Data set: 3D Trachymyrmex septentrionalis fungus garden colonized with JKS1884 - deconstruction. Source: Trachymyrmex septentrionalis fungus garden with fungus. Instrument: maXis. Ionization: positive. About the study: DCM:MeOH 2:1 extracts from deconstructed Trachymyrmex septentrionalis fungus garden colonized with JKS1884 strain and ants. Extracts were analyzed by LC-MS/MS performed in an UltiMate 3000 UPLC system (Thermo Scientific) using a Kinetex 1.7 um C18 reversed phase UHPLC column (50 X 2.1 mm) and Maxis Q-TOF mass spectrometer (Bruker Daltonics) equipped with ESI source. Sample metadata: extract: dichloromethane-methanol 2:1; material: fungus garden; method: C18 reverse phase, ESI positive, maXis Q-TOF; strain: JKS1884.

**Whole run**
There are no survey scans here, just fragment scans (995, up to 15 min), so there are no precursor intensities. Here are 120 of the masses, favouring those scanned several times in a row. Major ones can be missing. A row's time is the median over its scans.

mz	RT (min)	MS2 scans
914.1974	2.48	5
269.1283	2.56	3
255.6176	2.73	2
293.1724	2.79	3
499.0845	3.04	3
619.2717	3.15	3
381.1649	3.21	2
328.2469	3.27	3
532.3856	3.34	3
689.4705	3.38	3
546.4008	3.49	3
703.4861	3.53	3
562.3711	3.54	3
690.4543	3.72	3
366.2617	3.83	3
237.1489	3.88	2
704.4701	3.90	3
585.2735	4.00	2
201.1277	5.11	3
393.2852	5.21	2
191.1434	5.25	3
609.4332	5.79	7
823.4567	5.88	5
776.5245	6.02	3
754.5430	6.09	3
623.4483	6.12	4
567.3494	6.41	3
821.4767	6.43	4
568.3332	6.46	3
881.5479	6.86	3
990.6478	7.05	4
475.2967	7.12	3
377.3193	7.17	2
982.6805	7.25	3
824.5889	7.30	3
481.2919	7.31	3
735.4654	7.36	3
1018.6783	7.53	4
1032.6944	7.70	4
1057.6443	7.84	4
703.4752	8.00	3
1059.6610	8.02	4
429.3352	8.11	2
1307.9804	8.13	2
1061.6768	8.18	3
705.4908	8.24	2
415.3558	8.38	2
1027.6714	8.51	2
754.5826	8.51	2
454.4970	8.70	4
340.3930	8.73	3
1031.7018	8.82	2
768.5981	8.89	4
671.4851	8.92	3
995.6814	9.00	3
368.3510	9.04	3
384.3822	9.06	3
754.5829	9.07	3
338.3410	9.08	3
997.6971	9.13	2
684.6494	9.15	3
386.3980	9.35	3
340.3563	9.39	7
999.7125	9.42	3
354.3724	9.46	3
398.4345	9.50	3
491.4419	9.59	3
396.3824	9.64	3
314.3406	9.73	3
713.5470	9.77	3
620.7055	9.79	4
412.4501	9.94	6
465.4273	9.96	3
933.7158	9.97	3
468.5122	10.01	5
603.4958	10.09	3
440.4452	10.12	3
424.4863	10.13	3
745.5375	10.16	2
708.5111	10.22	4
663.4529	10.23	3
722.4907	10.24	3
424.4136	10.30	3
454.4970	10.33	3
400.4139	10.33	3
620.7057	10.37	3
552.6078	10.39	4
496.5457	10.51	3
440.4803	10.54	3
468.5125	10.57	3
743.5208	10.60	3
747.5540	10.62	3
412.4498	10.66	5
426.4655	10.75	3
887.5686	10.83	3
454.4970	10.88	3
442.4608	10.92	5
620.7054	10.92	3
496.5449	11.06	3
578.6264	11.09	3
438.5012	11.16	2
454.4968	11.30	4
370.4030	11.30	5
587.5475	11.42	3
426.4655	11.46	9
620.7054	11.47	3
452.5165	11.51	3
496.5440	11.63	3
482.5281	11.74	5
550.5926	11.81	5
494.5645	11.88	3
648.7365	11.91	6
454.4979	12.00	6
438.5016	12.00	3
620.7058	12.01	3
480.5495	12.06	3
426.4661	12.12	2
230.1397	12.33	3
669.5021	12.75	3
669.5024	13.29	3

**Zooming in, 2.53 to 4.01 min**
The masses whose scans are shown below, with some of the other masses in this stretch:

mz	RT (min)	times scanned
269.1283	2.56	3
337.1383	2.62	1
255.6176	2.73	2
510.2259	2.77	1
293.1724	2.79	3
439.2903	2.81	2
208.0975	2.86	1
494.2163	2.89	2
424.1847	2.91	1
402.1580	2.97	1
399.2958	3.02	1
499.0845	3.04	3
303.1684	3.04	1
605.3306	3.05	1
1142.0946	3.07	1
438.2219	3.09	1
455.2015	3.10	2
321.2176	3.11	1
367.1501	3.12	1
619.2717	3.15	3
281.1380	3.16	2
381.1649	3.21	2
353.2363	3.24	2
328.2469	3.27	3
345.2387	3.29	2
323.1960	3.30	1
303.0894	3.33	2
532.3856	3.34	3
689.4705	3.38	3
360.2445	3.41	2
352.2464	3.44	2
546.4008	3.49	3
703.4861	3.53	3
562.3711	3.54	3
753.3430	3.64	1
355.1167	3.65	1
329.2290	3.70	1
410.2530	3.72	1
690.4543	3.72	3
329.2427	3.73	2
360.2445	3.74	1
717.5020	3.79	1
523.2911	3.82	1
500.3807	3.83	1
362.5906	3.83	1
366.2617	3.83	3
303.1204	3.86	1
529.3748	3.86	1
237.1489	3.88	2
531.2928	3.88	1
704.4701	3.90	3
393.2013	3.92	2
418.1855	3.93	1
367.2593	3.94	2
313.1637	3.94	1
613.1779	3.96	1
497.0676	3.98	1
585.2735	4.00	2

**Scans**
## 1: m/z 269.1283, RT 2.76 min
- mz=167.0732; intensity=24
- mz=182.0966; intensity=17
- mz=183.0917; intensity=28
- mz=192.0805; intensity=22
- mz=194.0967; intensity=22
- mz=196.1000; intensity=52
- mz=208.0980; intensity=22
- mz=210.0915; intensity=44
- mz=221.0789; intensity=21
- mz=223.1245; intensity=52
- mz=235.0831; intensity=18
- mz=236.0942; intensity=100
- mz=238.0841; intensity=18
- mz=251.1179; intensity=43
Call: Ion C16H17N2O2+, likely [M+H]+ of C16H16N2O2; structure open. Confidence 0.97.
Candidates for C16H16N2O2 [M+H]+, with the chance of each: Rugulovasine B, CNC1Cc2c[nH]c3cccc(c23)C12C=C(C)C(=O)O2, p=29%; CC1=CC2(O)c3cccc4[nH]cc(c34)CC2N(C)C1=O, p=8%; other, p=63%
Peaks: 167.0732 C12H9N+•; 182.0966 C13H12N+ loss of C3H5NO2; 183.0917 C12H11N2+ loss of C4H6O2; 192.0805 C14H10N+ loss of C2H7NO2; 194.0967 C14H12N+ loss of C2H5NO2; 196.1000 C13H12N2+•; 210.0915 C14H12NO+ loss of C2H5NO; 223.1245 C15H15N2+ loss of CH2O2; 236.0942 C15H12N2O+•; 251.1179 C16H15N2O+ loss of H2O

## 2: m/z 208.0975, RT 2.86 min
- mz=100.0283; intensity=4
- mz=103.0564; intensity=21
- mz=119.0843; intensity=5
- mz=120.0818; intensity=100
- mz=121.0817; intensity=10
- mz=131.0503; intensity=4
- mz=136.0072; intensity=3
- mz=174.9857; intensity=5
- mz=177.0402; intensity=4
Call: Tentative formulas, best first: C11H14NO3+ 0.26. By mass alone: 120.0818 C8H10N+.

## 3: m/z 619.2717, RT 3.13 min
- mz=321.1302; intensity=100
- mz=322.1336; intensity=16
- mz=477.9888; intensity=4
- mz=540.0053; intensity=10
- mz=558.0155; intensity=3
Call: The ion is C30H44NaO12+. Confidence 0.91.
Peaks: 321.1302 C15H22NaO6+

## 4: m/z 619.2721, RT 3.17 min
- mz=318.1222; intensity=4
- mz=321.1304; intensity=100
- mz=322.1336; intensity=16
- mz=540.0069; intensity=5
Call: The ion is C30H44NaO12+. Confidence 0.91.
Peaks: 321.1304 C15H22NaO6+

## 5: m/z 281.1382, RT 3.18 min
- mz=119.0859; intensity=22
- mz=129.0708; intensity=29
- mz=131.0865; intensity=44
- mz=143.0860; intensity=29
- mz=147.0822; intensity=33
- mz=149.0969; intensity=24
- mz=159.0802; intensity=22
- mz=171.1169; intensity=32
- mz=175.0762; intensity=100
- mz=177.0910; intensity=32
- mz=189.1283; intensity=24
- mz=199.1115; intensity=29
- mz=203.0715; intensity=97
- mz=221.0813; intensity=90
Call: Ion C15H21O5+, likely [M+H]+ of C15H20O5; structure open. Confidence 0.76.
Candidates for C15H20O5 [M+H]+, with the chance of each: Koningic acid, CC(C)C1CCC2(CO2)C2C(=O)OCC(C(=O)O)=CC12, p=16%; CC(C)C1CCC2=C(C(=O)OC2)C1C=C(CO)C(=O)O, p=12%; other, p=72%
Peaks: 119.0859 C9H11+; 129.0708 C10H9+; 131.0865 C10H11+; 143.0860 C11H11+; 149.0969 C10H13O+; 159.0802 C11H11O+; 171.1169 C13H15+; 175.0762 C11H11O2+; 177.0910 C11H13O2+; 189.1283 C13H17O+ loss of C2H4O4; 199.1115 C14H15O+; 203.0715 C12H11O3+; 221.0813 C12H13O4+ loss of C3H8O

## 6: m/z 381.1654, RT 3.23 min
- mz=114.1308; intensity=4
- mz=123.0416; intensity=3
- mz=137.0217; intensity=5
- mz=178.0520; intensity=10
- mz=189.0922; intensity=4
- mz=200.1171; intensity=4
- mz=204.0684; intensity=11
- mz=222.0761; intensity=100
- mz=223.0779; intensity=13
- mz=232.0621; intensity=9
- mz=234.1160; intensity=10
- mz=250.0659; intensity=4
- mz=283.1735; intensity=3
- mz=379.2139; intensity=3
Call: Ion C18H25N2O7+, likely [M+H]+ of C18H24N2O7; structure open. Confidence 0.75. Class: Carboxylic acids and derivatives.
Peaks: 189.0922 C12H13O2+; 204.0684 C14H8N2+•; 222.0761 C11H12NO4+; 232.0621 C12H10NO4+; 234.1160 C16H14N2+•

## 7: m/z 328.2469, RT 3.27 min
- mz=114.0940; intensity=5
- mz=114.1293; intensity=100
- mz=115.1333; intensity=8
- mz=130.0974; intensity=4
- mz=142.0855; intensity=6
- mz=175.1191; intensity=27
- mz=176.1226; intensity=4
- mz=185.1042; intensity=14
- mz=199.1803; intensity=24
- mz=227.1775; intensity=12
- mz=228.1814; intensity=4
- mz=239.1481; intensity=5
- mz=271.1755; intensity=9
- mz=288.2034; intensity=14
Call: Tentative composition C18H34NO4+. This scan alone may not settle the call. Much of the strong signal is not assigned to this ion.

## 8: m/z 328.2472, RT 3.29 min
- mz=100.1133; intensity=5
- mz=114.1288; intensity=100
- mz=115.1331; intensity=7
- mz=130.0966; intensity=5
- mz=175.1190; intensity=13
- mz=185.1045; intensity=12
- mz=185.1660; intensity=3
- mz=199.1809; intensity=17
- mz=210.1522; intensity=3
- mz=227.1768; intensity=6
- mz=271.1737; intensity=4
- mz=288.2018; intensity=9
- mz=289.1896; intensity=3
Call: Tentative composition C18H34NO4+. This scan alone may not settle the call. Confidence 0.80.
Peaks: 114.1288 C7H16N+

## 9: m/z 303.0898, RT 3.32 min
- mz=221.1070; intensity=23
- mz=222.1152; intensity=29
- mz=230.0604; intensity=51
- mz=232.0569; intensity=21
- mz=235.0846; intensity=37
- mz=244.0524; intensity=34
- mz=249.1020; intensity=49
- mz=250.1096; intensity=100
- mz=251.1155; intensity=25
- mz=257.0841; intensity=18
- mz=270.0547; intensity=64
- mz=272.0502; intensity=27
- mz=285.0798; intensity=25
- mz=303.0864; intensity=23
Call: Tentative formulas, best first: C16H16ClN2O2+ 0.57. If right, neutral C16H15ClN2O2, [M+H]+. Assuming C16H16ClN2O2+: peaks explained: 285.0798 C16H14ClN2O+, 257.0841 C15H14ClN2+, 249.1020 C16H13N2O+, 244.0524 C14H11ClNO+, 221.1070 C15H13N2+. Losses from the precursor: H2O to 285.0798, CH2O2 to 257.0841.

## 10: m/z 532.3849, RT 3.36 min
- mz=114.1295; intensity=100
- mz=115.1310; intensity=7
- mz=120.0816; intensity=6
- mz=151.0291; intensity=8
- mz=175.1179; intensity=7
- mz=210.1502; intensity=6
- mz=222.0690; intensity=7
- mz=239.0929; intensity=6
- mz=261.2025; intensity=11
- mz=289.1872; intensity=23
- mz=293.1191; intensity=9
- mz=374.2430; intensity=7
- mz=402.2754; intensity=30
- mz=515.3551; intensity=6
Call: Tentative composition C29H50N5O4+. Much of the strong signal is not assigned to this ion.

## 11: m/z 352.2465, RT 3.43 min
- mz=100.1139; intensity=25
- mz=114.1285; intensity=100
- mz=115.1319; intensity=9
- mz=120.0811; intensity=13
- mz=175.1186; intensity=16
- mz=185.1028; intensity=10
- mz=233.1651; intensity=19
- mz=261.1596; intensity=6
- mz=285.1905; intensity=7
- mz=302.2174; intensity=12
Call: Tentative composition C20H34NO4+. This scan alone may not settle the call. Confidence 0.58.

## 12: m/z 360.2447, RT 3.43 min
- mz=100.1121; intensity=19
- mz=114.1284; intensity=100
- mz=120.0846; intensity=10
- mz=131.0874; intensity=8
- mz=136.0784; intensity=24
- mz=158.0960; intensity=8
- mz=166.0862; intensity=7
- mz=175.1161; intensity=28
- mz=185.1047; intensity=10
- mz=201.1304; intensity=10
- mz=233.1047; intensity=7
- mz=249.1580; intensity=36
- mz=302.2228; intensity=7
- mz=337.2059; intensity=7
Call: By mass alone: 158.0960 C11H12N+, 114.1284 C7H16N+, 100.1121 C6H14N+.

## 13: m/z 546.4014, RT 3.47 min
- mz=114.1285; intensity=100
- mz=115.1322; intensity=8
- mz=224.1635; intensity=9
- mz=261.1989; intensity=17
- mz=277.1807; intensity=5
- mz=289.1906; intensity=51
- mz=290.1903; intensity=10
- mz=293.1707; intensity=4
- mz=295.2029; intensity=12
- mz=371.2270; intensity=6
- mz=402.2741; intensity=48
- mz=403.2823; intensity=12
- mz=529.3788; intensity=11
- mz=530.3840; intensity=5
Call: Losses from the precursor: NH3 to 529.3788. By mass alone: 114.1285 C7H16N+.

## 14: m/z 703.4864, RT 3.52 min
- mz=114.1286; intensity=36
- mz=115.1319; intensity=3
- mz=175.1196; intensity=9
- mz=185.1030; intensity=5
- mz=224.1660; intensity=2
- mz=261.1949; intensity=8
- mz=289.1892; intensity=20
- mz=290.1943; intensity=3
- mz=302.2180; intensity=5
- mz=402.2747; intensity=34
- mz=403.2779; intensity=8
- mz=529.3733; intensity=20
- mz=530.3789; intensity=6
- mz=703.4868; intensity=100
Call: Tentative composition C36H63N8O6+. Confidence 0.67.
Candidates for C36H62N8O6 [M+H]+, with the chance of each: CCC(C)C(C(=O)NC(CCCN=C(N)N)C(=O)O)N(C)C(=O)C(CC(C)C)NC(=O)C(Cc1ccccc1)NC(=O)C(CC(C)C)N(C)C, p=17%; other, p=83%
Peaks: 114.1286 C7H16N+; 175.1196 C6H15N4O2+; 185.1030 C7H13N4O2+; 224.1660 C13H22NO2+; 289.1892 C13H21N8+; 402.2747 C23H36N3O3+; 703.4868 precursor

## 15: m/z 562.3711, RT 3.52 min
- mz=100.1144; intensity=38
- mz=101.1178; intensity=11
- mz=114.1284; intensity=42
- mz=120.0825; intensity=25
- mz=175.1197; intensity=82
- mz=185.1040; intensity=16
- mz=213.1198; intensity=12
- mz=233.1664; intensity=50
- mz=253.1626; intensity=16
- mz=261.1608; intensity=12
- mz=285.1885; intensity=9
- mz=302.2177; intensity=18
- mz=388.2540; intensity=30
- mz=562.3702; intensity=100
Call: Tentative composition C28H48N7O5+. Confidence 0.69.
Peaks: 114.1284 C7H16N+; 175.1197 C6H15N4O2+; 185.1040 C7H13N4O2+; 213.1198 C5H17N4O5+; 233.1664 C14H21N2O+; 253.1626 C7H21N6O4+; 261.1608 C15H21N2O2+; 285.1885 C8H25N6O5+; 302.2177 C13H28N5O3+; 388.2540 C17H34N5O5+; 562.3702 precursor

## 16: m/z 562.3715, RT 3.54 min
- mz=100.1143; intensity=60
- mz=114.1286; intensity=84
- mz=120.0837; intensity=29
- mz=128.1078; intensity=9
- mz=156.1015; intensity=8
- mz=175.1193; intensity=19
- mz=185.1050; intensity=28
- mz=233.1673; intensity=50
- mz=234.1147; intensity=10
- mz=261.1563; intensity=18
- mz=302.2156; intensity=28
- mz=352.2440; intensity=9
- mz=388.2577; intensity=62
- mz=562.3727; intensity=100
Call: Tentative composition C28H48N7O5+. Confidence 0.69.
Peaks: 114.1286 C7H16N+; 128.1078 C7H14NO+; 156.1015 C8H14NO2+; 175.1193 C6H15N4O2+; 234.1147 C16H14N2+•; 261.1563 C10H21N4O4+; 388.2577 C17H34N5O5+; 562.3727 precursor

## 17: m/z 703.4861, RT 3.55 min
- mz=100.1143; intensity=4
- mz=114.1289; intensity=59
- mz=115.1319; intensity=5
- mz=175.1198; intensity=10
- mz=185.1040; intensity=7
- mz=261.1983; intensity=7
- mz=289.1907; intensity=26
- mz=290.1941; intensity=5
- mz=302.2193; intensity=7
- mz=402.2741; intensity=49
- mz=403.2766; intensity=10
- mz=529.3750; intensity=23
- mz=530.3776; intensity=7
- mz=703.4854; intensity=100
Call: Tentative composition C36H63N8O6+. Confidence 0.67.
Candidates for C36H62N8O6 [M+H]+, with the chance of each: CCC(C)C(C(=O)NC(CCCN=C(N)N)C(=O)O)N(C)C(=O)C(CC(C)C)NC(=O)C(Cc1ccccc1)NC(=O)C(CC(C)C)N(C)C, p=17%; other, p=83%
Peaks: 114.1289 C7H16N+; 175.1198 C6H15N4O2+; 185.1040 C7H13N4O2+; 289.1907 C17H25N2O2+; 302.2193 C13H28N5O3+; 529.3750 C30H49N4O4+; 703.4854 precursor

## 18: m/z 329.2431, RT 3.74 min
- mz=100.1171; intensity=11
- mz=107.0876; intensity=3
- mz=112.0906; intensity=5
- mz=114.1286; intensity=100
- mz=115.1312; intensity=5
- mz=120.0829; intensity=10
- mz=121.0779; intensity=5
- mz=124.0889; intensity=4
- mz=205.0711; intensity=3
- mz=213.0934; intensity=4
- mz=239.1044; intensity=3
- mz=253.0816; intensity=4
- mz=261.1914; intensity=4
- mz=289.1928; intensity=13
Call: Tentative composition C17H33N2O4+. Confidence 0.58.
Peaks: 114.1286 C7H16N+

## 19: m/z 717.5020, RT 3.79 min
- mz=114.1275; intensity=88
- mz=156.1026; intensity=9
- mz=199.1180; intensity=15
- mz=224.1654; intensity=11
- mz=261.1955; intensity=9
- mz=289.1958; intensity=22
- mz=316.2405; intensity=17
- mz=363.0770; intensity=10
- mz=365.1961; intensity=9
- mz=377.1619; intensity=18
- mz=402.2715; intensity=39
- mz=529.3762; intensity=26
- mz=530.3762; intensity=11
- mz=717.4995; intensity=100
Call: By mass alone: 156.1026 C8H14NO2+, 114.1275 C7H16N+.

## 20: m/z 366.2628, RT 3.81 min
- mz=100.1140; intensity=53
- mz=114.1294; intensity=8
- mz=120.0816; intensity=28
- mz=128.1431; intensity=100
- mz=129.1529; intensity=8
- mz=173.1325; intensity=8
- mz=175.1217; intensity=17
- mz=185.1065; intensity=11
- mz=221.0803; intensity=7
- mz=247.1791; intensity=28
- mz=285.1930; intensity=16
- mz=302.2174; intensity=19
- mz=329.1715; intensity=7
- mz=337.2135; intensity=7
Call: Tentative composition C21H36NO4+. Confidence 0.69.
Peaks: 120.0816 C8H10N+; 128.1431 C8H18N+; 173.1325 C13H17+

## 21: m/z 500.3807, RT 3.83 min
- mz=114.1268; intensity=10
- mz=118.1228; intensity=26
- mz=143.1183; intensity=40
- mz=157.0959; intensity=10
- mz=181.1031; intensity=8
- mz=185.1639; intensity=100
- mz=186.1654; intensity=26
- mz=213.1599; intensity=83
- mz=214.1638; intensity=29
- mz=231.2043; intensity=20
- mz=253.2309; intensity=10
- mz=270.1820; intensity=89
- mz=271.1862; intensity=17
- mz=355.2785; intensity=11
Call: By mass alone: 143.1183 C7H15N2O+, 118.1228 C6H16NO+.

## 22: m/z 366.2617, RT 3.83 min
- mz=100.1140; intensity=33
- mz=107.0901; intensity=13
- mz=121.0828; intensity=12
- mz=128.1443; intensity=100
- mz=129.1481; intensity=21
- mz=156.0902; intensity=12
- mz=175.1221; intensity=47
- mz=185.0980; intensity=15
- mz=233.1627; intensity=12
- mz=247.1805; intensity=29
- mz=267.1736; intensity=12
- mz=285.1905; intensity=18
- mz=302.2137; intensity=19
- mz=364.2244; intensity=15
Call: Tentative composition C21H36NO4+. This scan alone may not settle the call. Much of the strong signal is not assigned to this ion.

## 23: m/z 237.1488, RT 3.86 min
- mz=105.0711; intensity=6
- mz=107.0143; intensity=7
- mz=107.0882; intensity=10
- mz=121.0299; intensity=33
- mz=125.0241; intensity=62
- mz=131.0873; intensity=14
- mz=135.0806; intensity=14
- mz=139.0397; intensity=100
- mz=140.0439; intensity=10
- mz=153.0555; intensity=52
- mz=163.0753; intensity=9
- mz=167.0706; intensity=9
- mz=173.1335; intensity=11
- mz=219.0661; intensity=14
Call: The ion is C14H21O3+. Confidence 1.00.
Peaks: 125.0241 C6H5O3+; 135.0806 C9H11O+; 139.0397 C7H7O3+ loss of C7H14; 153.0555 C8H9O3+ loss of C6H12; 163.0753 C10H11O2+ loss of C4H10O; 167.0706 C9H11O3+ loss of C5H10; 173.1335 C13H17+ loss of CH2O2 + H2O

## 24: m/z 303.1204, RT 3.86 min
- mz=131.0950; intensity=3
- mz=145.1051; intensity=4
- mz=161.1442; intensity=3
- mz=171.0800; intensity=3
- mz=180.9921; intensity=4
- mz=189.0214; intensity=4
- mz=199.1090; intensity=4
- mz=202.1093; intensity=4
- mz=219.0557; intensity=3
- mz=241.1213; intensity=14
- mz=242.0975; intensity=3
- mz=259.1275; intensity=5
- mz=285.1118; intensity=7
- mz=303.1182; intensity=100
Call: Losses from the precursor: H2O to 285.1118, C5H8O4 to 171.0800.

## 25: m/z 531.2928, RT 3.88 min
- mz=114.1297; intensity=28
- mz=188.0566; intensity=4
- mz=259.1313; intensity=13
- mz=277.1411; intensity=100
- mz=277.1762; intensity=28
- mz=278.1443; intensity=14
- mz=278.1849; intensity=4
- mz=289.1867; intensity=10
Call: The ion is C28H44NaO8+. Confidence 0.97.
Peaks: 259.1313 C14H20NaO3+; 277.1411 C14H22NaO4+

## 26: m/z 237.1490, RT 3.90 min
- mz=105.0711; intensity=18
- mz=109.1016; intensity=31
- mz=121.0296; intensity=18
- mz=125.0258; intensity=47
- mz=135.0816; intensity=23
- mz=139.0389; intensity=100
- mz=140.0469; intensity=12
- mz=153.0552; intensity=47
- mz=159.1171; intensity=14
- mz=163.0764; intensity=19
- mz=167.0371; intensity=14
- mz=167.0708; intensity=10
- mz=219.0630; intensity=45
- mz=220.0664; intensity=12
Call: Ion C14H21O3+, likely [M+H]+ of C14H20O3; structure open. Confidence 0.92.
Candidates for C14H20O3 [M+H]+, with the chance of each: 3-[(E)-dec-1-enyl]furan-2,5-dione, CCCCCCCCC=CC1=CC(=O)OC1=O, p=19%; 3-(8-methylnon-1-enyl)furan-2,5-dione, CC(C)CCCCCC=CC1=CC(=O)OC1=O, p=4%; other, p=77%
Peaks: 109.1016 C8H13+; 121.0296 C7H5O2+; 135.0816 C9H11O+; 139.0389 C7H7O3+ loss of C7H14; 140.0469 C7H8O3+•; 153.0552 C8H9O3+ loss of C6H12; 159.1171 C12H15+ loss of C2H6O3; 163.0764 C10H11O2+ loss of C4H10O; 167.0708 C9H11O3+ loss of C5H10

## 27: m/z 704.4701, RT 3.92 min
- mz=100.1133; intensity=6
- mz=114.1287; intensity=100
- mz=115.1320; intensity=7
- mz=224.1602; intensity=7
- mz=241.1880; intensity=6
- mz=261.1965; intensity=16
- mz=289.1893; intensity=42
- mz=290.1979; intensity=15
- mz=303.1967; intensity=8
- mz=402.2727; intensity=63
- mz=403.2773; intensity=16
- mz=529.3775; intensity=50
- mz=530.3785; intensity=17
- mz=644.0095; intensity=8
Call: By mass alone: 114.1287 C7H16N+.

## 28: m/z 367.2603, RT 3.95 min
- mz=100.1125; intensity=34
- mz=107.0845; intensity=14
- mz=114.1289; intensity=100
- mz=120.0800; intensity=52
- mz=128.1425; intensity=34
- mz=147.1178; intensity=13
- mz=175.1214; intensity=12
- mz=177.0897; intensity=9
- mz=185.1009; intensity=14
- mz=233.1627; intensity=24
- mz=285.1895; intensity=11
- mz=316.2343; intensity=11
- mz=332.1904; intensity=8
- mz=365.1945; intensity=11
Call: By mass alone: 147.1178 C11H15+, 100.1125 C6H14N+.

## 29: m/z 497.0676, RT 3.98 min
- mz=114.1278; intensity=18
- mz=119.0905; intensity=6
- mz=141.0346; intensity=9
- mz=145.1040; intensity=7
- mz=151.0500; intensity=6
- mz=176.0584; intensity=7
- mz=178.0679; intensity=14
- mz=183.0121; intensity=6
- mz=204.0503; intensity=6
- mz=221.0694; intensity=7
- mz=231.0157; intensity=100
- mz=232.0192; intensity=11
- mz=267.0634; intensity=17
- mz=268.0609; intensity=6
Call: By mass alone: 114.1278 C7H16N+.

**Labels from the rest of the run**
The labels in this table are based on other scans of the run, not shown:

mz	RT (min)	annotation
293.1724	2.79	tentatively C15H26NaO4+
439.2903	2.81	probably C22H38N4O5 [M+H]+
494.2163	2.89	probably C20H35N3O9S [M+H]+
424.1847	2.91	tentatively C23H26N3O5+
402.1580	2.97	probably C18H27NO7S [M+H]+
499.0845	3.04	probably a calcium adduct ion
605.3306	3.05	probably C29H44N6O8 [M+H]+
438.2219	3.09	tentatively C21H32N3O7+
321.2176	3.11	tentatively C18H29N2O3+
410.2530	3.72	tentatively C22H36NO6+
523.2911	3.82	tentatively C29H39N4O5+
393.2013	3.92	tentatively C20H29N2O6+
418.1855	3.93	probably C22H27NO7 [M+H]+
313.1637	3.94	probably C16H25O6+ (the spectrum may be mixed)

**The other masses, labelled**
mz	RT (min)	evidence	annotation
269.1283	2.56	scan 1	probably C16H16N2O2 [M+H]+
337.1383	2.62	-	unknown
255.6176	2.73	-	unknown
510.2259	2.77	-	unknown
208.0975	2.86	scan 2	unknown
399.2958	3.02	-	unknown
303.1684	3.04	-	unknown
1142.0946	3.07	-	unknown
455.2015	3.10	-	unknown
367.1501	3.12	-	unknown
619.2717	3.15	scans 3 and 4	C30H44NaO12+
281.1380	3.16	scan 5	probably C15H20O5 [M+H]+
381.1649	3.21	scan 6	probably C18H24N2O7 [M+H]+
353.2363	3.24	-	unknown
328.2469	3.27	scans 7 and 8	tentatively C18H34NO4+ (the spectrum may be mixed)
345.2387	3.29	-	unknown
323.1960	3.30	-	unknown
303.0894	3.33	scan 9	unknown
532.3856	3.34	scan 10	tentatively C29H50N5O4+ (the spectrum may be mixed)
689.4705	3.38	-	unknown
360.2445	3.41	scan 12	unknown
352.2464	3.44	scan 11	tentatively C20H34NO4+
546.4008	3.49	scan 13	unknown
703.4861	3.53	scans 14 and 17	tentatively C36H63N8O6+
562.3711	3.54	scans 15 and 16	tentatively C28H48N7O5+
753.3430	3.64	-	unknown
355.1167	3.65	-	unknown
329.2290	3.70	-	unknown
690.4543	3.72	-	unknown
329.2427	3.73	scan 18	tentatively C17H33N2O4+
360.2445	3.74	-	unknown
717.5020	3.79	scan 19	unknown
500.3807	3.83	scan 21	unknown
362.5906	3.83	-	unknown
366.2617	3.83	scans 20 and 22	tentatively C21H36NO4+
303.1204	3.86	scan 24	unknown
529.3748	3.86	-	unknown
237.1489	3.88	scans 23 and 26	probably C14H20O3 [M+H]+
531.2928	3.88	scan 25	C28H44NaO8+
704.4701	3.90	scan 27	unknown
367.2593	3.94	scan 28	unknown
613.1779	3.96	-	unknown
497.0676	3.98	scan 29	unknown
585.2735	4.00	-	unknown